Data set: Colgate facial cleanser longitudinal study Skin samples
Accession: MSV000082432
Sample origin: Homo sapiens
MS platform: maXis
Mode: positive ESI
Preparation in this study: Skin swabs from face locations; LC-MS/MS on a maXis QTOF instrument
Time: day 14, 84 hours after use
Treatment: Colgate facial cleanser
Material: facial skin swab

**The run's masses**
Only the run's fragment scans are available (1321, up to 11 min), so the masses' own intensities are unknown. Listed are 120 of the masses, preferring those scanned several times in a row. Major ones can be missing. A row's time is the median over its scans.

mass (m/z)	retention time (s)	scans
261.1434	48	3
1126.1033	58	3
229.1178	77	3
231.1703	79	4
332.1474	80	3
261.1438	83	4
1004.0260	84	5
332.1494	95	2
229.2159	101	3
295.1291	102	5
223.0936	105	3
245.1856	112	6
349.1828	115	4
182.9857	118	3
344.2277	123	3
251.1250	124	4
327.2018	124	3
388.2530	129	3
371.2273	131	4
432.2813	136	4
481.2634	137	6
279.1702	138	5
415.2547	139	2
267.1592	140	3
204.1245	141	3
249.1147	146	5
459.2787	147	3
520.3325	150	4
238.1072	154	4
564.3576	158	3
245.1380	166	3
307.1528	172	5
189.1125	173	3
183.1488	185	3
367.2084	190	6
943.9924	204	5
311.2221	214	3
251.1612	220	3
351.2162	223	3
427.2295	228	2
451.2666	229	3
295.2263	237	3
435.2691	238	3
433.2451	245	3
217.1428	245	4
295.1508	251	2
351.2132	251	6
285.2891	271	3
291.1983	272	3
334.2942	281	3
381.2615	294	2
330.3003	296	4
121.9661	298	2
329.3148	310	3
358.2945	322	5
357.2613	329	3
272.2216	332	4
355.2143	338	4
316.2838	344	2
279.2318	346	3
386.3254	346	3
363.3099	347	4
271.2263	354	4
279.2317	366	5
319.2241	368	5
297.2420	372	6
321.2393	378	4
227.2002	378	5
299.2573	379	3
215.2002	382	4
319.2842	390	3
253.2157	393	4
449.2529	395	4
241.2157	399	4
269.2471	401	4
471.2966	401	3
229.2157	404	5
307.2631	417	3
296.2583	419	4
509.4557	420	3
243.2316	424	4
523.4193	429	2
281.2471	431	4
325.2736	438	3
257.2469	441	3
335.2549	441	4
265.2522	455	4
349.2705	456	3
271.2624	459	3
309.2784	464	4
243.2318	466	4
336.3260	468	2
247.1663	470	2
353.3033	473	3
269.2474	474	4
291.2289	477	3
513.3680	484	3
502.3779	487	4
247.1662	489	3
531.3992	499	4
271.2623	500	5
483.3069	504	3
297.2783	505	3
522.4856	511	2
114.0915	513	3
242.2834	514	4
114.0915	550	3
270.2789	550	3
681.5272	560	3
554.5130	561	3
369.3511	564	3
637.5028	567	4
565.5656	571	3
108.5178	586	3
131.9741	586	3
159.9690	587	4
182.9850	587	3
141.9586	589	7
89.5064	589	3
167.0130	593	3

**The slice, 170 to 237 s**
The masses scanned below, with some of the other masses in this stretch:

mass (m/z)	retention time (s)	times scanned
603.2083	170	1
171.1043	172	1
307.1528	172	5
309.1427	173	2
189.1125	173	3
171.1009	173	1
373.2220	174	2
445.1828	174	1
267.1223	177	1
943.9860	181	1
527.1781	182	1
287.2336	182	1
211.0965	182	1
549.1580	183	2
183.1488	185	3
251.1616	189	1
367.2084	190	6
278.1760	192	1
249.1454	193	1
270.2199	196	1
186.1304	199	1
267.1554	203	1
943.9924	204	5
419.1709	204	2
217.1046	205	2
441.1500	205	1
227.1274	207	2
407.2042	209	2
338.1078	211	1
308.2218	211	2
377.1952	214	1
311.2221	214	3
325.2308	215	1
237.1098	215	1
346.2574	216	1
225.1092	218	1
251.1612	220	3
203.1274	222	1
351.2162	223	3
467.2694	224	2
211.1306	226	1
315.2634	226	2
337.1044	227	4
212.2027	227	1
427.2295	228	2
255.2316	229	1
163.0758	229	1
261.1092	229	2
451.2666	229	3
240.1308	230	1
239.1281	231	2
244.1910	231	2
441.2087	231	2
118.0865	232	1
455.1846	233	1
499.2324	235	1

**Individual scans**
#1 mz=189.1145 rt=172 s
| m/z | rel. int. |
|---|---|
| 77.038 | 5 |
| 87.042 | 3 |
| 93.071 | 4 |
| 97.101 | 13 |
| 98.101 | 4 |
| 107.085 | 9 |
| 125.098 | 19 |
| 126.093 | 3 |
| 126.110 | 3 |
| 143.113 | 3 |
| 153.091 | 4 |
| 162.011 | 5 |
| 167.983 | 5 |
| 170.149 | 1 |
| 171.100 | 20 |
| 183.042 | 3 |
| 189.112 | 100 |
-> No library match. No formula scored well. Neutral losses: CH2O2 + H2O to 125.098. Small ions: 97.101 C7H13+.

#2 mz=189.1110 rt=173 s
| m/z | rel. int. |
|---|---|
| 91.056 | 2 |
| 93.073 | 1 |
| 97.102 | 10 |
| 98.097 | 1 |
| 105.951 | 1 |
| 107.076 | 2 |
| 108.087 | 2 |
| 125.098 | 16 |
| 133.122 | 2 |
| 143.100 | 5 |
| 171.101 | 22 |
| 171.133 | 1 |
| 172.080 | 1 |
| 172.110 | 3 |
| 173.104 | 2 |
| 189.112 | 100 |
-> C9H17O4+; most likely C9H16O4 as [M+H]+. No structure assigned. This scan alone may not settle the call. Confidence 0.83.
Annotated peaks: 189.112 C9H17O4+ (precursor) | 171.101 C9H15O3+ (loss of H2O) | 133.122 C7H17O2+ (loss of C2O2) | 97.102 C7H13+ (loss of C2H4O4)
Chance of each structure for C9H16O4 [M+H]+: 0.19 Azelaic acid, O=C(O)CCCCCCCC(=O)O | 0.81 not listed

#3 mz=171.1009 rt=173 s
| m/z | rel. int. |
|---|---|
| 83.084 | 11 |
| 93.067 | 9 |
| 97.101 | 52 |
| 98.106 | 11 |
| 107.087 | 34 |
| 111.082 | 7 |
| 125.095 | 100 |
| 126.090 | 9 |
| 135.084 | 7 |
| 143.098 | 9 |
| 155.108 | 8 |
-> Comes out with scan 2, and the two masses fit one molecule, C9H16O4, as [M+H]+ there and [M+H-H2O]+ here. That would make the ion C9H15O3+.
Annotated peaks: 125.095 C8H13O+ (loss of CH2O2) | 97.101 C7H13+ (loss of C2H2O3) | 83.084 C6H11+ (loss of C3H4O3)

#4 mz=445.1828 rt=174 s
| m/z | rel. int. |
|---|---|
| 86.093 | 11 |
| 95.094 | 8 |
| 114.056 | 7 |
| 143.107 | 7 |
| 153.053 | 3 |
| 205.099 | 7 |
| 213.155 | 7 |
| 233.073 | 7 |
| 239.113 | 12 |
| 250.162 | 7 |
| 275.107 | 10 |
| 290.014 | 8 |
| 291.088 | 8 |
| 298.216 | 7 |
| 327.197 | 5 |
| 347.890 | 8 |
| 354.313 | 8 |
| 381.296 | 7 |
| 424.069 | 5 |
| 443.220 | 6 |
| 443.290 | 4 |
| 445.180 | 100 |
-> Ion formula probably C22H30NaO8+. This scan alone may not settle the call.

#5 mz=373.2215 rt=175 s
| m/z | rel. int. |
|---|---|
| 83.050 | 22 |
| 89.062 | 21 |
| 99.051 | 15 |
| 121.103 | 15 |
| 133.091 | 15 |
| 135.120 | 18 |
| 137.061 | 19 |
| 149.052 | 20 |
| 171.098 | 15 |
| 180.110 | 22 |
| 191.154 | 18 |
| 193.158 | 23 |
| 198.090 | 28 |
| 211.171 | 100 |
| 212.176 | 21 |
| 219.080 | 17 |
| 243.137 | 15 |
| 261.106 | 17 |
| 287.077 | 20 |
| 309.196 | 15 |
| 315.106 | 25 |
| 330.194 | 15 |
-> C19H33O7+; most likely C19H32O7 as [M+H]+. No structure assigned. Some main peaks are unassigned, so the spectrum may be mixed.

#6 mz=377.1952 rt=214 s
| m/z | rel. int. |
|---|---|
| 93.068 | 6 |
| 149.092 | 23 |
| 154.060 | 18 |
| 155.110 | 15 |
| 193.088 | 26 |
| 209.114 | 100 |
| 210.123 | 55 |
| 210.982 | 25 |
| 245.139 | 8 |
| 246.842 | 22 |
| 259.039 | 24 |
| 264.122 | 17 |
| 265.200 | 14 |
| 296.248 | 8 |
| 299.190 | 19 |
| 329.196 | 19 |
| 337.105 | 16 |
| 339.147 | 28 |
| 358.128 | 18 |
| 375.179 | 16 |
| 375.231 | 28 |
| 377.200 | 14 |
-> Ion formula probably C21H29O6+. Some main peaks are unassigned, so the spectrum may be mixed.

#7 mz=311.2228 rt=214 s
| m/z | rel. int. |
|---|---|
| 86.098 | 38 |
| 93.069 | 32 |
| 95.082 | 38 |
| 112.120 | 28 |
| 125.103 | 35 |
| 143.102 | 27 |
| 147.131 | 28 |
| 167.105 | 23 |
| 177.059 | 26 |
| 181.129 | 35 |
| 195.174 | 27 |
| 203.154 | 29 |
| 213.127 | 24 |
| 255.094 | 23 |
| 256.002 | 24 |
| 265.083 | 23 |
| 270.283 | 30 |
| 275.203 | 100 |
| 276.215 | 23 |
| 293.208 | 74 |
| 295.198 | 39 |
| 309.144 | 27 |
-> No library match. No formula scored well. Neutral losses: 2 H2O to 275.203. Small ions: 93.069 C7H9+.

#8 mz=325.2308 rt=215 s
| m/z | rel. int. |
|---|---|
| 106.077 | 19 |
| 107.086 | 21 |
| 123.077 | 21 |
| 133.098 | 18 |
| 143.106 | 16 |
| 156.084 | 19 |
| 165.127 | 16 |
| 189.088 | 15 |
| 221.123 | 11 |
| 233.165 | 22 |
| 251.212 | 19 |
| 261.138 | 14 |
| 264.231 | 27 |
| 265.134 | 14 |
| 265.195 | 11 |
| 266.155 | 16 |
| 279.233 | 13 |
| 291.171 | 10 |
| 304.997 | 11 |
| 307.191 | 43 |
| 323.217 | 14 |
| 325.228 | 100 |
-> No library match. No formula scored well. Small ions: 107.086 C8H11+.

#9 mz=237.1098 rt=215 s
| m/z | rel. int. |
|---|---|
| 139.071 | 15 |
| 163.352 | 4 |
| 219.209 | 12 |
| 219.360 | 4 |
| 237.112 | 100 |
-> Ion formula probably C13H17O4+. This scan alone may not settle the call.

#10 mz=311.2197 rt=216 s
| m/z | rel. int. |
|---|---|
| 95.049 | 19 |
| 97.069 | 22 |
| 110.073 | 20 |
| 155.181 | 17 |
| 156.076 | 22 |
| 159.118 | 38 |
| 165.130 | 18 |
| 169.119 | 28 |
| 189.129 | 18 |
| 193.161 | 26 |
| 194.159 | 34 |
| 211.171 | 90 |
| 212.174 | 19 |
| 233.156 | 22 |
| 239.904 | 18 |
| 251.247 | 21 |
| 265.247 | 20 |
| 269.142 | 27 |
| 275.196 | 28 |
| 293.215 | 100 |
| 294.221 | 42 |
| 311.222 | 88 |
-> Ion formula probably C18H31O4+. This scan alone may not settle the call. Some main peaks are unassigned, so the spectrum may be mixed.

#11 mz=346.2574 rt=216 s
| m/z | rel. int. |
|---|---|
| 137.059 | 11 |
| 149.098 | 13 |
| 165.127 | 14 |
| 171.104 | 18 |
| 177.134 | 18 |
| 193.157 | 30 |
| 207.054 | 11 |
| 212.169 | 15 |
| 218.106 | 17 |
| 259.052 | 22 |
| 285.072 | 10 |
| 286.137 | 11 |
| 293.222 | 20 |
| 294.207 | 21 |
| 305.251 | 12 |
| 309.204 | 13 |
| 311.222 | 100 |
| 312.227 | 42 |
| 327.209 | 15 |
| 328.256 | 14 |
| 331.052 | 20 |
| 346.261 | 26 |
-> Ion formula probably C18H36NO5+. This scan alone may not settle the call.

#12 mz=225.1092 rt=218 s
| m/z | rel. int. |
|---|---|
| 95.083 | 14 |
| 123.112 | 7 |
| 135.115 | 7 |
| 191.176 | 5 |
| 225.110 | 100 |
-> C10H18NaO4+; most likely C10H18O4 as [M+Na]+. No structure assigned. Confidence 0.72.
Chance of each structure for C10H18O4 [M+Na]+: 0.10 Dimethyl suberate, COC(=O)CCCCCCC(=O)OC | 0.90 not listed

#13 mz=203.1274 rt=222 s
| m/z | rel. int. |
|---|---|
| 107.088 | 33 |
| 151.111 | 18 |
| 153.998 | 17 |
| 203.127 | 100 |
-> Elutes with scan 12, and together they fit one molecule, C10H18O4, as [M+Na]+ there and [M+H]+ here. The ion is then C10H19O4+.

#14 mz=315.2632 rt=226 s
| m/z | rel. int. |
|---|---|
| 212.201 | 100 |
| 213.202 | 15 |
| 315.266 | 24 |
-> [M+H]+ of C17H34N2O3; best candidate, uncertain: 2-[3-(decanoylamino)propyl-dimethylazaniumyl]acetate, CCCCCCCCCC(=O)NCCC[N+](C)(C)CC(=O)[O-]. Confidence 0.53.
Annotated peaks: 315.266 C17H35N2O3+ (precursor) | 212.201 C13H26NO+
Chance of each structure for C17H34N2O3 [M+H]+: 0.53 2-[3-(decanoylamino)propyl-dimethylazaniumyl]acetate, CCCCCCCCCC(=O)NCCC[N+](C)(C)CC(=O)[O-] | 0.47 not listed

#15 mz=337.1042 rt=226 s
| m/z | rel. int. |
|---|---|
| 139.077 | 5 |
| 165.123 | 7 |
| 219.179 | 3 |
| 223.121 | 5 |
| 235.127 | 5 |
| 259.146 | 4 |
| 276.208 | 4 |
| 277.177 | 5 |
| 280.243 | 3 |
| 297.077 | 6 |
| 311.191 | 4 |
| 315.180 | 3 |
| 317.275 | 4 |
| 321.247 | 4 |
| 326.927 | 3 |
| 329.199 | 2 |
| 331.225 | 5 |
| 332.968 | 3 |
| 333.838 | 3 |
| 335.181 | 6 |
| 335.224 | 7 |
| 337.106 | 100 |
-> Ion formula probably C18H18NaO5+. This ion alone may not settle the call.

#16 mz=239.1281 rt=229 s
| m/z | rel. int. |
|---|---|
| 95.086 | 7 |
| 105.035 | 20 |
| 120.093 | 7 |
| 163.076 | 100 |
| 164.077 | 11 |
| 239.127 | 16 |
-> C13H19O4+; most likely C13H18O4 as [M+H]+. No structure assigned. Confidence 0.99. Likely class: Benzene and substituted derivatives.
Annotated peaks: 239.127 C13H19O4+ (precursor) | 163.076 C10H11O2+ (loss of C3H8O2) | 95.086 C7H11+

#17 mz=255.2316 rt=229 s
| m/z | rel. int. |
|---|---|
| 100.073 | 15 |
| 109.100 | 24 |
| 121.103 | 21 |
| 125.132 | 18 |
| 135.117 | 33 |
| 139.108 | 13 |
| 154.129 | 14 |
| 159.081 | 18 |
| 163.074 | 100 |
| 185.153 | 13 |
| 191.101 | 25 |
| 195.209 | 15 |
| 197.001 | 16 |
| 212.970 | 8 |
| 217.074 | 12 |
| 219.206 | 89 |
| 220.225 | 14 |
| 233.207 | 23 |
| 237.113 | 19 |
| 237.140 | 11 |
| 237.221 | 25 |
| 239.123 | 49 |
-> C16H31O2+; most likely C16H30O2 as [M+H]+. No structure assigned. Some main peaks are unassigned, so the spectrum may be mixed.

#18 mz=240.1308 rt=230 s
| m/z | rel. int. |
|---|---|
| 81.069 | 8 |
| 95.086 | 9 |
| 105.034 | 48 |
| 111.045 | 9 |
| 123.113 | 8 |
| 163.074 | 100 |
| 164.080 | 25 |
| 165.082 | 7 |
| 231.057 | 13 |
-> C13H19O4+; most likely C13H18O4 as [M+H]+. No structure assigned. Confidence 0.93. Likely class: Benzene and substituted derivatives. The selected precursor is its M+1 isotope peak.

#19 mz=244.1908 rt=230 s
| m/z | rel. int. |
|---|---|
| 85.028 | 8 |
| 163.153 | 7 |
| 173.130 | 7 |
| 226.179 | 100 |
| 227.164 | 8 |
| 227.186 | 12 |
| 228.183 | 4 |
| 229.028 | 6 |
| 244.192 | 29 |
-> C13H26NO3+; most likely C13H25NO3 as [M+H]+. No structure assigned. Confidence 0.92.
Annotated peaks: 244.192 C13H26NO3+ (precursor) | 227.164 C13H23O3+ (loss of NH3) | 226.179 C13H24NO2+ (loss of H2O) | 85.028 C4H5O2+
Chance of each structure for C13H25NO3 [M+H]+: 0.08 13-amino-13-oxotridecanoic acid, NC(=O)CCCCCCCCCCCC(=O)O (in silico) | 0.05 N-Undecanoylglycine, CCCCCCCCCCC(=O)NCC(=O)O | 0.04 NCCCC(=O)CCCCCCCCC(=O)O (in silico) | 0.83 not listed

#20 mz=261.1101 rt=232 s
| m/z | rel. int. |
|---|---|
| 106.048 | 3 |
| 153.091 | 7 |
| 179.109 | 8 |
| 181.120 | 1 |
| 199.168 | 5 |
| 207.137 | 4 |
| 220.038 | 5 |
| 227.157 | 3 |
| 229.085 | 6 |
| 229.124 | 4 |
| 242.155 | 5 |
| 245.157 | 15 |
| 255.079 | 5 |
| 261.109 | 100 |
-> Elutes with scan 16, and the two masses fit one molecule, C13H18O4, as [M+H]+ there and [M+Na]+ here. So this ion is probably C13H18NaO4+.

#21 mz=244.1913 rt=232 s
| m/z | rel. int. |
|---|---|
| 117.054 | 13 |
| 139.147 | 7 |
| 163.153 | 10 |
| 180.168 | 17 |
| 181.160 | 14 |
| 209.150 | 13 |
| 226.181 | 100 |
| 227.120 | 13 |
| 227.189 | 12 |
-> C13H26NO3+; most likely C13H25NO3 as [M+H]+. No structure assigned. Confidence 0.95.
Annotated peaks: 226.181 C13H24NO2+ (loss of H2O) | 181.160 C12H21O+ (loss of CH5NO2) | 139.147 C10H19+ | 117.054 C5H9O3+

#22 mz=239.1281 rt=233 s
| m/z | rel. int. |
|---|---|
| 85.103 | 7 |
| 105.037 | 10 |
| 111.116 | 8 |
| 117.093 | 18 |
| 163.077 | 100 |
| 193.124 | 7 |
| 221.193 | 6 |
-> Ion formula probably C13H19O4+. This scan alone may not settle the call.

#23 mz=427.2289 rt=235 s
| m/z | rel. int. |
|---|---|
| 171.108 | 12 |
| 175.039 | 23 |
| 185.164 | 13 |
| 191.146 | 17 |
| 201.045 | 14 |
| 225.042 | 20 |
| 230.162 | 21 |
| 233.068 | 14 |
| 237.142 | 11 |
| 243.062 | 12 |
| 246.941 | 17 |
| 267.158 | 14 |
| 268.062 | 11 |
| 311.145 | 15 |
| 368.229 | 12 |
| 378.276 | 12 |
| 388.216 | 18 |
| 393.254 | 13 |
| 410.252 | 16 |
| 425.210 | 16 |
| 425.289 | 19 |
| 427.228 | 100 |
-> Ion formula probably C20H36NaO8+. This scan alone may not settle the call. Some main peaks are unassigned, so the spectrum may be mixed.

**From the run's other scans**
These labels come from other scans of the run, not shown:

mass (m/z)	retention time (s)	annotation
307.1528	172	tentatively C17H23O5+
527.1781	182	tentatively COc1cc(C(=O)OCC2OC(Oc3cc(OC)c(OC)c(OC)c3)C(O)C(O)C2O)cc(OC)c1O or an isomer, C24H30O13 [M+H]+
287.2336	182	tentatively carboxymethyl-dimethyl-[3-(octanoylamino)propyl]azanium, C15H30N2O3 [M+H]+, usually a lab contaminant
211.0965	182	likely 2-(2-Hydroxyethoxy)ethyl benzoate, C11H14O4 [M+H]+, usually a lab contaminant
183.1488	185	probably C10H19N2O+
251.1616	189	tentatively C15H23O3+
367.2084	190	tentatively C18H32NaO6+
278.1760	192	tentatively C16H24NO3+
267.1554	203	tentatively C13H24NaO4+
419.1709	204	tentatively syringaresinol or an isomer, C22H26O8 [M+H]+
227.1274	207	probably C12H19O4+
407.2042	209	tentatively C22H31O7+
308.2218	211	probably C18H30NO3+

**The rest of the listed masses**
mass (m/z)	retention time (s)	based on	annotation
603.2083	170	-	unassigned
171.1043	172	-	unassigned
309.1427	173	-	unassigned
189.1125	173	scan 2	probably C9H16O4 [M+H]+
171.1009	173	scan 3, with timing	probably [M+H-H2O]+ of the molecule that gives 189.1125 (C9H16O4)
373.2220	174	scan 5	probably C19H32O7 [M+H]+ (the spectrum may be mixed)
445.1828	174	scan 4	tentatively C22H30NaO8+
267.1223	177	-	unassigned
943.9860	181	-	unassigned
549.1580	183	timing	probably [M+Na]+ of the molecule that gives 527.1781 (C24H30O13)
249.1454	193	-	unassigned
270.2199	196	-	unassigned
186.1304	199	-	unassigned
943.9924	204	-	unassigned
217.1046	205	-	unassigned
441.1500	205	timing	probably [M+Na]+ of the molecule that gives 419.1709 (tentatively syringaresinol or an isomer)
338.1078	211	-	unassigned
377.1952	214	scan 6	tentatively C21H29O6+ (the spectrum may be mixed)
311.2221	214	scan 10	tentatively C18H31O4+ (the spectrum may be mixed)
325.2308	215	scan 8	unassigned
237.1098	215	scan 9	tentatively C13H17O4+
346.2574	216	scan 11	tentatively C18H36NO5+
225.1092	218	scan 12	probably C10H18O4 [M+Na]+
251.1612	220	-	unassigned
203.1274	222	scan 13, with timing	probably [M+H]+ of the molecule that gives 225.1092 (C10H18O4)
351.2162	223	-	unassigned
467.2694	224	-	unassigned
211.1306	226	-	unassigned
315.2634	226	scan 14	tentatively 2-[3-(decanoylamino)propyl-dimethylazaniumyl]acetate, C17H34N2O3 [M+H]+, usually a lab contaminant
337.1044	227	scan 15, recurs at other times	tentatively C18H18NaO5+ (perhaps background, or a peak's tail)
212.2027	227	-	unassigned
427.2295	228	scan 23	tentatively C20H36NaO8+ (the spectrum may be mixed)
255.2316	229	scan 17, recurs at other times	probably C16H30O2 [M+H]+ (the spectrum may be mixed) (perhaps background, or a peak's tail)
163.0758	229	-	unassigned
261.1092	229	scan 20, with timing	probably [M+Na]+ of the molecule that gives 239.1281 (C13H18O4)
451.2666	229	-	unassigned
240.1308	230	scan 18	perhaps an isotope peak of C13H19O4+
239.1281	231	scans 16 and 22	probably C13H18O4 [M+H]+
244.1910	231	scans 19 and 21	probably C13H25NO3 [M+H]+
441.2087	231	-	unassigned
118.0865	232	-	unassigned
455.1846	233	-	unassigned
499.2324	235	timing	probably [2M+Na]+ of the molecule that gives 239.1281 (C13H18O4)

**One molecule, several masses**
- At 173 s, 2 masses probably come from one molecule, C9H16O4: 189.1125 [M+H]+ and 171.1009 [M+H-H2O]+.
- At 182 s, 2 masses probably come from one molecule, tentatively COc1cc(C(=O)OCC2OC(Oc3cc(OC)c(OC)c(OC)c3)C(O)C(O)C2O)cc(OC)c1O or an isomer (C24H30O13): 527.1781 [M+H]+ and 549.1580 [M+Na]+.
- At 204 s, 2 masses probably come from one molecule, tentatively syringaresinol or an isomer (C22H26O8): 419.1709 [M+H]+ and 441.1500 [M+Na]+.
- At 218 s, 2 masses probably come from one molecule, C10H18O4: 225.1092 [M+Na]+ and 203.1274 [M+H]+.
- At 231 s, 3 masses probably come from one molecule, C13H18O4: 239.1281 [M+H]+, 261.1092 [M+Na]+ and 499.2324 [2M+Na]+.